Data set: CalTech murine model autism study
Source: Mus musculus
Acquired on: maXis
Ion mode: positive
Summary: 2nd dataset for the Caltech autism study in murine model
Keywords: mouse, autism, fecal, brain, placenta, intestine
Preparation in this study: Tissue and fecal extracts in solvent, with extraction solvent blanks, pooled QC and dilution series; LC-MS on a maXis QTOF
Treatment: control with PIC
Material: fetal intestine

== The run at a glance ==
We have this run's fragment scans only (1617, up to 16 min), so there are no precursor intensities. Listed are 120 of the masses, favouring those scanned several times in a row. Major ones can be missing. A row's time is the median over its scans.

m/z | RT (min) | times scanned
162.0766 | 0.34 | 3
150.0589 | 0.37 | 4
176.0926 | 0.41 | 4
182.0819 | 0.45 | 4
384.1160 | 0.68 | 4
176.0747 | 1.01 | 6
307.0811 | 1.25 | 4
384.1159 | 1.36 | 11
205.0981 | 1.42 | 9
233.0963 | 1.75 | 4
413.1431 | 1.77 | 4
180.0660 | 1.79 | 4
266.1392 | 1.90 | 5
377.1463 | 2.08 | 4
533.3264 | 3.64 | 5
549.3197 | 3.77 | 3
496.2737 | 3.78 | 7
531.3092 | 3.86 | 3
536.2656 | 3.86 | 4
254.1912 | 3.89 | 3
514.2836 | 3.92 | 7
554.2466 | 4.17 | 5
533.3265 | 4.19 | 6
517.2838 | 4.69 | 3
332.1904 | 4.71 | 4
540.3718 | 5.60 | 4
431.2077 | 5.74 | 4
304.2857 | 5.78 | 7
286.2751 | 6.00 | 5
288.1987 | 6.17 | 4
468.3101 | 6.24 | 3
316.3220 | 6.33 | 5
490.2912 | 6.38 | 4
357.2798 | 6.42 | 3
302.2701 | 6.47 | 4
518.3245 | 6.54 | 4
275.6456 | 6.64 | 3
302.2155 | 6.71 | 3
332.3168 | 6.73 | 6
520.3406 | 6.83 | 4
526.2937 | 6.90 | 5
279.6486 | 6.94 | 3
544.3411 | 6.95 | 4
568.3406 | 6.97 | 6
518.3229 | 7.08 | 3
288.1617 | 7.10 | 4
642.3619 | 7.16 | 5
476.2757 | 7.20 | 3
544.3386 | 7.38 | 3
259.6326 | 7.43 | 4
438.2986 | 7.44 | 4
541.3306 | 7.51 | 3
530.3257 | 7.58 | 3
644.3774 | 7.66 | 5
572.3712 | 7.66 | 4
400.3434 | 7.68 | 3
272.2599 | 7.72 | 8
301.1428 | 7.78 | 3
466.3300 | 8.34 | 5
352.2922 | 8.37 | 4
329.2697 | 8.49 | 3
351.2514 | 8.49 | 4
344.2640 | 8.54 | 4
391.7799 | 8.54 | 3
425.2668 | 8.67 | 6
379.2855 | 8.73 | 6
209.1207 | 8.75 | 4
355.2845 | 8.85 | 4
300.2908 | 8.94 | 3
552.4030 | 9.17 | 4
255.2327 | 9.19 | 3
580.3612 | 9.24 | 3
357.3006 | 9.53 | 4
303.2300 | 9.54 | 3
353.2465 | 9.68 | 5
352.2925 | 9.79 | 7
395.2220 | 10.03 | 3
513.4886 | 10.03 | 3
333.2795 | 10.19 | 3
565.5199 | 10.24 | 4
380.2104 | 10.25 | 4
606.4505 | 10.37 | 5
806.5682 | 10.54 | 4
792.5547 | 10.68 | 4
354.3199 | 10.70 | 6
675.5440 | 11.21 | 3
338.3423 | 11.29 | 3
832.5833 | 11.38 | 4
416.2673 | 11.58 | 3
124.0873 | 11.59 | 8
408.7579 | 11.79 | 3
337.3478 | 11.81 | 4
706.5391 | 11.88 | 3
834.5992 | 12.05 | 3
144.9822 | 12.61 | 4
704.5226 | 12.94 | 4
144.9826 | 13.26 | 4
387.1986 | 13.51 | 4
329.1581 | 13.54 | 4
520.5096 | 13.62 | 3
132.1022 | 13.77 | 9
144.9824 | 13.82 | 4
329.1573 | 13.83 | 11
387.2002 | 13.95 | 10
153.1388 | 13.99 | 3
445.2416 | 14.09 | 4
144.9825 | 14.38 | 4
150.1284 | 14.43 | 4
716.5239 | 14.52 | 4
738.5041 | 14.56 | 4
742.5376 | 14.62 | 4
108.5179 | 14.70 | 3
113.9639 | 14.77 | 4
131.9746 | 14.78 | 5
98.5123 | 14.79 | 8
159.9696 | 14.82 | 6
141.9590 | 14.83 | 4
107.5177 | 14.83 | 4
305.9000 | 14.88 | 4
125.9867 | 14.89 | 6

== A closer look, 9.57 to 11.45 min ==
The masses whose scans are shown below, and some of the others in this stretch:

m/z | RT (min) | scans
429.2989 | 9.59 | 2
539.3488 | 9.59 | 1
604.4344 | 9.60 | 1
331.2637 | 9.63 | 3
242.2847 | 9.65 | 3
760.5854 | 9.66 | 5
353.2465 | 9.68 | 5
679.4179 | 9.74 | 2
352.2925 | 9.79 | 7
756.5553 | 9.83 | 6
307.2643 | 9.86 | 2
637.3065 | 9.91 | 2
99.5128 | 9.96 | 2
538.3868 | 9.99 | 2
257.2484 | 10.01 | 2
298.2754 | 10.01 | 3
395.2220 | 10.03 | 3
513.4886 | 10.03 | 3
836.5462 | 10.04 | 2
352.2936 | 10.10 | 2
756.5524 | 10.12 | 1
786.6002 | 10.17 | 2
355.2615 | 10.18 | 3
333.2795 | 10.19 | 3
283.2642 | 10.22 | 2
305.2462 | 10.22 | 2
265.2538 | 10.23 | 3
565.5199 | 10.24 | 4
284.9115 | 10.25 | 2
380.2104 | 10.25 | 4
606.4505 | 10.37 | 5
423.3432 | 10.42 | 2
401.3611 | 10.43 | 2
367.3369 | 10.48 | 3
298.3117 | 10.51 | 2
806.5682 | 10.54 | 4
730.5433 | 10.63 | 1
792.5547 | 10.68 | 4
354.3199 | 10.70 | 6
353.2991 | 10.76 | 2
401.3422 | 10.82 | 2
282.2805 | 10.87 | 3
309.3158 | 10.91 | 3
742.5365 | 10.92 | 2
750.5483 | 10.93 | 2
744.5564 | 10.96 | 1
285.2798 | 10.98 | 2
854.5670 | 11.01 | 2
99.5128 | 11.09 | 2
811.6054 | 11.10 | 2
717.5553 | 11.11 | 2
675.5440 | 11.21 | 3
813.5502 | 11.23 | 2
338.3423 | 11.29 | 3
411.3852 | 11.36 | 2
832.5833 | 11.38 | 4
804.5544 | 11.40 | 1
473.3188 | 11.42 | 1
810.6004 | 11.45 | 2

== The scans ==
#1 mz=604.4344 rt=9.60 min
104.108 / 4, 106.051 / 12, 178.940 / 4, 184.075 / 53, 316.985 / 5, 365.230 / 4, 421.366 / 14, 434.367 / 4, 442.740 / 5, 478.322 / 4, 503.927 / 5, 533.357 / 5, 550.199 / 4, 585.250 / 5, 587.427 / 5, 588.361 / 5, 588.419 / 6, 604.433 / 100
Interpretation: Lipid: LPC 24:2 (C32H62NO7P, [M+H]+).
Annotated peaks: 604.433 = C32H63NO7P+ precursor; 184.075 = C5H15NO4P+; 106.051 = C3H8NO3+; 104.108 = C5H14NO+

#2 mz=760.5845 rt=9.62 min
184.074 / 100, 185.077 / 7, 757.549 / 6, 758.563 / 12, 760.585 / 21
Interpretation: Level 3: PC 34:1 | C42H82NO8P | [M+H]+.
Annotated peaks: 760.585 = C42H83NO8P+ precursor; 184.074 = C5H15NO4P+

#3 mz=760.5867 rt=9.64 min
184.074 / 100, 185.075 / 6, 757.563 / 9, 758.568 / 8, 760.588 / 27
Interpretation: Lipid: PC 34:1 (C42H82NO8P, [M+H]+). Only the total of carbons and double bonds is known.
Annotated peaks: 760.588 = C42H83NO8P+ precursor; 184.074 = C5H15NO4P+

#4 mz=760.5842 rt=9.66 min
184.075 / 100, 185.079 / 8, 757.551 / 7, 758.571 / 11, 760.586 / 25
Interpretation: Fragments are those of a phosphatidylcholine. Mass fits PC 34:1, C42H82NO8P, as [M+H]+.
Annotated peaks: 760.586 = C42H83NO8P+ precursor; 184.075 = C5H15NO4P+

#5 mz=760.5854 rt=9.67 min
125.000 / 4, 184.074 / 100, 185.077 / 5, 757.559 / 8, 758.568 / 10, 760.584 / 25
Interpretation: Level 3: PC 34:1 | C42H82NO8P | [M+H]+.
Annotated peaks: 760.584 = C42H83NO8P+ precursor; 184.074 = C5H15NO4P+; 125.000 = C2H6O4P+

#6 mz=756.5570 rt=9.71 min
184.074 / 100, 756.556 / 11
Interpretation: Lipid: PC 34:3 (C42H78NO8P, [M+H]+). Only the total of carbons and double bonds is known.
Annotated peaks: 756.556 = C42H79NO8P+ precursor; 184.074 = C5H15NO4P+

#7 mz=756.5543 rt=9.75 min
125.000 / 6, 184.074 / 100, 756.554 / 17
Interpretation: phosphatidylcholine; PC 34:3; C42H78NO8P; [M+H]+.
Annotated peaks: 756.554 = C42H79NO8P+ precursor; 184.074 = C5H15NO4P+; 125.000 = C2H6O4P+

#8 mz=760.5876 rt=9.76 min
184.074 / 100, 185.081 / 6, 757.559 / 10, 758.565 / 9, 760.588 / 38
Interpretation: Lipid: PC 34:1 (C42H82NO8P, [M+H]+).
Annotated peaks: 760.588 = C42H83NO8P+ precursor; 185.081 = C9H13O4+; 184.074 = C5H15NO4P+

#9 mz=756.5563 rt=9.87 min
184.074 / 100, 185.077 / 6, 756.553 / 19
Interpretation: [M+H]+ of PC 34:3, C42H78NO8P (rule-based lipid annotation).
Annotated peaks: 756.553 = C42H79NO8P+ precursor; 184.074 = C5H15NO4P+

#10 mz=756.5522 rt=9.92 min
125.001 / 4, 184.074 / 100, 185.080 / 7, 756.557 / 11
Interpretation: phosphatidylcholine; PC 34:3; C42H78NO8P; [M+H]+.
Annotated peaks: 756.557 = C42H79NO8P+ precursor; 185.080 = C9H13O4+; 184.074 = C5H15NO4P+; 125.001 = C2H6O4P+

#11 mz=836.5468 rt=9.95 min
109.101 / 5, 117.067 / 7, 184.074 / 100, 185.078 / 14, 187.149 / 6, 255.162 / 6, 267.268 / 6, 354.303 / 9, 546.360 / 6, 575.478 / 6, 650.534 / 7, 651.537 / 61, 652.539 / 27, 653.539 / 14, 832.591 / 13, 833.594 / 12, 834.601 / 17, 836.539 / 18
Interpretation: Lipid: PS 40:6 (C46H78NO10P, [M+H]+).
Annotated peaks: 836.539 = C46H79NO10P+ precursor; 354.303 = C21H40NO3+; 267.268 = C18H35O+; 187.149 = C14H19+; 109.101 = C8H13+

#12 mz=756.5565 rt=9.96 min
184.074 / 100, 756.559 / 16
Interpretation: Lipid: PC 34:3 (C42H78NO8P, [M+H]+).
Annotated peaks: 756.559 = C42H79NO8P+ precursor; 184.074 = C5H15NO4P+

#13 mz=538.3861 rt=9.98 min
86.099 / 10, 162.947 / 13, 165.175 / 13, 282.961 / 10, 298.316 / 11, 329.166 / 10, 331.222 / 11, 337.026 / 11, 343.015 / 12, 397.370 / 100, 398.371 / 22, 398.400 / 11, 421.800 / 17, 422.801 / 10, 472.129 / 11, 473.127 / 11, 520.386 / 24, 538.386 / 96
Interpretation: Lipid: LPE 22:0 (C27H56NO7P, [M+H]+).
Annotated peaks: 538.386 = C27H57NO7P+ precursor; 398.400 = C25H52NO2+; 397.370 = C25H49O3+

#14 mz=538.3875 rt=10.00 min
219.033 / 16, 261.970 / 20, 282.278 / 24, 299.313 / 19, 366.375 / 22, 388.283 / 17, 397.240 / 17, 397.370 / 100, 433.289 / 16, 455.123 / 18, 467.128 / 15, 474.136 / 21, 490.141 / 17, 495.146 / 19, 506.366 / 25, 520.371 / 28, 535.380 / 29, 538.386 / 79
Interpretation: Lipid: LPE 22:0 (C27H56NO7P, [M+H]+). The spectrum gives chain length, not branching or attachment site.
Annotated peaks: 538.386 = C27H57NO7P+ precursor; 397.370 = C25H49O3+; 366.375 = C24H48NO+

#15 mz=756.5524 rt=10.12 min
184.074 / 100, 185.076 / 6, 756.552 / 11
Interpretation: Level 3: PC 34:3 | C42H78NO8P | [M+H]+.
Annotated peaks: 756.552 = C42H79NO8P+ precursor; 184.074 = C5H15NO4P+

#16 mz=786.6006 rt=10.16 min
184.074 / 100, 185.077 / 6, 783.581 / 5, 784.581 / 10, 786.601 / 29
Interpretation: [M+H]+ of PC 36:2, C44H84NO8P (rule-based lipid annotation).
Annotated peaks: 786.601 = C44H85NO8P+ precursor; 184.074 = C5H15NO4P+

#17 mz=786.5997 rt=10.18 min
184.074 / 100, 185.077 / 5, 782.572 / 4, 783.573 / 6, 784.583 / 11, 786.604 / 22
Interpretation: Level 3: PC 36:2 | C44H84NO8P | [M+H]+.
Annotated peaks: 786.604 = C44H85NO8P+ precursor; 184.074 = C5H15NO4P+

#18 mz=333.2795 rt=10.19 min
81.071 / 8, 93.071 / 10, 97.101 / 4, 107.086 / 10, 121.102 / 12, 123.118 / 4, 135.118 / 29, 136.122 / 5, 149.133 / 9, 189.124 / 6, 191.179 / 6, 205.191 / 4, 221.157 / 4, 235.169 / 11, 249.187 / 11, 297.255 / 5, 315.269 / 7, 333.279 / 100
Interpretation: The ion is C22H37O2+.
Annotated peaks: 333.279 = C22H37O2+ precursor; 315.269 = C22H35O+ (H2O lost); 249.187 = C16H25O2+ (C6H12 lost); 149.133 = C11H17+; 135.118 = C10H15+; 123.118 = C9H15+; 121.102 = C9H13+; 107.086 = C8H11+; 97.101 = C7H13+

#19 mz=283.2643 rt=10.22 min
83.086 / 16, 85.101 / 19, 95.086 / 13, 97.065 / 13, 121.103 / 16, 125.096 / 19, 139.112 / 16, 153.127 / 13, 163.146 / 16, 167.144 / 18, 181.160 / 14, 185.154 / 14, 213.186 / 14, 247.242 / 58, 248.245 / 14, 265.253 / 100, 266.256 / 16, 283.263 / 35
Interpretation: The ion is C18H35O2+.
Annotated peaks: 283.263 = C18H35O2+ precursor; 265.253 = C18H33O+ (H2O lost); 247.242 = C18H31+ (2 H2O lost); 213.186 = C13H25O2+ (C5H10 lost); 185.154 = C11H21O2+ (C7H14 lost); 181.160 = C12H21O+; 167.144 = C11H19O+; 153.127 = C10H17O+; 139.112 = C9H15O+; 125.096 = C8H13O+; 97.065 = C6H9O+; 95.086 = C7H11+; 85.101 = C6H13+; 83.086 = C6H11+

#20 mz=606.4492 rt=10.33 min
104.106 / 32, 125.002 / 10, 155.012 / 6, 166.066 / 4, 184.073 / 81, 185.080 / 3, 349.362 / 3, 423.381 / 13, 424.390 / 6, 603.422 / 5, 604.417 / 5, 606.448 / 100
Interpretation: Level 3: LPC 24:1 | C32H64NO7P | [M+H]+.
Annotated peaks: 606.448 = C32H65NO7P+ precursor; 184.073 = C5H15NO4P+; 166.066 = C12H8N+; 155.012 = C3H8O5P+

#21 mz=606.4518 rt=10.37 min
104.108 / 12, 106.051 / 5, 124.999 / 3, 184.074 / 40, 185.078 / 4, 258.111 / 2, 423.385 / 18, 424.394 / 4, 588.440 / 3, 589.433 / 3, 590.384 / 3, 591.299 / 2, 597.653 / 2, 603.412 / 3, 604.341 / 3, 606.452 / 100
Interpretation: [M+H]+ of LPC 24:1, C32H64NO7P (rule-based lipid annotation).
Annotated peaks: 606.452 = C32H65NO7P+ precursor; 588.440 = C32H63NO6P+ (H2O lost); 424.394 = C30H50N+; 423.385 = C27H51O3+; 258.111 = C8H21NO6P+; 184.074 = C5H15NO4P+; 104.108 = C5H14NO+

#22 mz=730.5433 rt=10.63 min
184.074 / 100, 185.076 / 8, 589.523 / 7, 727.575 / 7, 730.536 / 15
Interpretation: The ion is C40H77NO8P+.
Annotated peaks: 730.536 = C40H77NO8P+ precursor; 589.523 = C38H69O4+; 184.074 = C5H15NO4P+

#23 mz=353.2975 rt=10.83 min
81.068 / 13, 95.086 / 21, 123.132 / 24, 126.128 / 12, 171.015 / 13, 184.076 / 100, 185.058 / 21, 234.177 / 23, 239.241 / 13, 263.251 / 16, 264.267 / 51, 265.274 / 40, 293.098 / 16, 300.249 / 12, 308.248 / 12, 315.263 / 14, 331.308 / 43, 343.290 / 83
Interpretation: Fragments with one fitting formula: 126.128 C8H16N+, 95.086 C7H11+.

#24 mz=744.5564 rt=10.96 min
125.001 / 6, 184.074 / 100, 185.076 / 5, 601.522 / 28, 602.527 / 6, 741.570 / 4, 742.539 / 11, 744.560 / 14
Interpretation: The ion is C41H79NO8P+. Likely class: Glycerophospholipids.
Annotated peaks: 744.560 = C41H79NO8P+ precursor; 601.522 = C39H69O4+; 184.074 = C5H15NO4P+

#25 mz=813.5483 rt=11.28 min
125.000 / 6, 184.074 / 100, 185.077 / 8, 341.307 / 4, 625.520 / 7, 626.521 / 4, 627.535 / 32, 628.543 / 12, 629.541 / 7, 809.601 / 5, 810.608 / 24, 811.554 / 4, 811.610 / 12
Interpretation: Ion formula probably C44H79NO10P+. What was isolated is the M+1 isotope of that ion.

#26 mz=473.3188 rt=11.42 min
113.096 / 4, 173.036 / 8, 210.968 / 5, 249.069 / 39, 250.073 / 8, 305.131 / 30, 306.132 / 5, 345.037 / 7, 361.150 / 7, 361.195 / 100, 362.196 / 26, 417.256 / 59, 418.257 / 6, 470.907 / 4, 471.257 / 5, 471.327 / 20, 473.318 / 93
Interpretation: Ion C29H46O3P+, likely [M+H]+ of C29H45O3P; structure open. Likely class: Benzene and substituted derivatives.
Chance of each structure for C29H45O3P [M+H]+: CC(C)(C)c1ccc(OP(C)(=O)Oc2ccc(C(C)(C)C)cc2C(C)(C)C)c(C(C)(C)C)c1, p=25%; bis(2,4-ditert-butylphenyl) methyl phosphite, COP(Oc1ccc(C(C)(C)C)cc1C(C)(C)C)Oc1ccc(C(C)(C)C)cc1C(C)(C)C, p=14%; Cc1cc(C(C)(C)C)c(OP(O)Oc2ccc(C(C)(C)C)cc2C(C)(C)C)c(C(C)(C)C)c1, p=11%; not listed, p=50%
Annotated peaks: 473.318 = C29H46O3P+ precursor; 417.256 = C25H38O3P+ (C4H8 lost); 361.195 = C21H30O3P+; 305.131 = C17H22O3P+; 249.069 = C13H14O3P+; 173.036 = C7H10O3P+

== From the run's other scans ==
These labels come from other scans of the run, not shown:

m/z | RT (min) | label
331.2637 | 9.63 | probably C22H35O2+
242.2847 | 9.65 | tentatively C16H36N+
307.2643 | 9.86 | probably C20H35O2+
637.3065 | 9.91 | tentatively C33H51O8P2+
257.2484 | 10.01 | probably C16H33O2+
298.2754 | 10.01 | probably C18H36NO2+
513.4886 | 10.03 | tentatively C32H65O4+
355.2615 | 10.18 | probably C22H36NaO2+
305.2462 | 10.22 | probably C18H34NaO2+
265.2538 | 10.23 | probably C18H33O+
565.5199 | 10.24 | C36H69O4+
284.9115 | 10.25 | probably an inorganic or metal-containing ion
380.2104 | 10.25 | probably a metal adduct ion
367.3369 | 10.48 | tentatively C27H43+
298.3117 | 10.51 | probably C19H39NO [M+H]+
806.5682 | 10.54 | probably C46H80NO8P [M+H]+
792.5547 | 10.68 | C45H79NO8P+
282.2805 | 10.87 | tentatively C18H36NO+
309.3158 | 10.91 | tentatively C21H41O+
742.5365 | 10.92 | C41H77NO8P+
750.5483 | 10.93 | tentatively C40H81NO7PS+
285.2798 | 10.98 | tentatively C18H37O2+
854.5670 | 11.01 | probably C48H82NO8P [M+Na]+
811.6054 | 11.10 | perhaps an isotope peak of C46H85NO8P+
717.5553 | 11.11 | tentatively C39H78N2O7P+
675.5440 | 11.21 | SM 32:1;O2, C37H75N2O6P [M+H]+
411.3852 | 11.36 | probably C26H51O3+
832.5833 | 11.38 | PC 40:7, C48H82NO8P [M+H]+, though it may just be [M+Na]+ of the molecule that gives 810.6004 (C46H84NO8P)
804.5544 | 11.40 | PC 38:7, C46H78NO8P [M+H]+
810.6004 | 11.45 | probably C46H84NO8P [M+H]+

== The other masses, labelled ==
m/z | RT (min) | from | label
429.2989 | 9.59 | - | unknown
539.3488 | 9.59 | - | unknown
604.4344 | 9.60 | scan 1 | LPC 24:2, C32H62NO7P [M+H]+
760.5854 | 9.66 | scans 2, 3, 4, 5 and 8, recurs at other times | PC 34:1, C42H82NO8P [M+H]+ (perhaps background, or a peak's tail)
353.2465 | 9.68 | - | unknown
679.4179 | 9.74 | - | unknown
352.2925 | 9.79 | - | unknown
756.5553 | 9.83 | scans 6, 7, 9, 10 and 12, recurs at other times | PC 34:3, C42H78NO8P [M+H]+ (perhaps background, or a peak's tail)
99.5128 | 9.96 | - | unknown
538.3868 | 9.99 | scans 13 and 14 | LPE 22:0, C27H56NO7P [M+H]+
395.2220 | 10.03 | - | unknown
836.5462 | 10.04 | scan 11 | PS 40:6, C46H78NO10P [M+H]+
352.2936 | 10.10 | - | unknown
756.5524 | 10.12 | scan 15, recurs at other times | PC 34:3, C42H78NO8P [M+H]+ (perhaps background, or a peak's tail)
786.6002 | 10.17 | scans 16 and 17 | PC 36:2, C44H84NO8P [M+H]+
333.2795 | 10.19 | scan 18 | C22H37O2+
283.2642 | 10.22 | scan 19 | C18H35O2+
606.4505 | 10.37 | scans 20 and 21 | LPC 24:1, C32H64NO7P [M+H]+
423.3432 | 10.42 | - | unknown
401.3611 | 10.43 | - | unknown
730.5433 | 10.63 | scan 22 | C40H77NO8P+
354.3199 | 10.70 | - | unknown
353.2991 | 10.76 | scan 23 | unknown
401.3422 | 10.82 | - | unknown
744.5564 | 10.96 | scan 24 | C41H79NO8P+
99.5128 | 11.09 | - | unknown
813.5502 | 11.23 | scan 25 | perhaps an isotope peak of C44H79NO10P+
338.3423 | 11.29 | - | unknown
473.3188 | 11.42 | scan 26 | probably C29H45O3P [M+H]+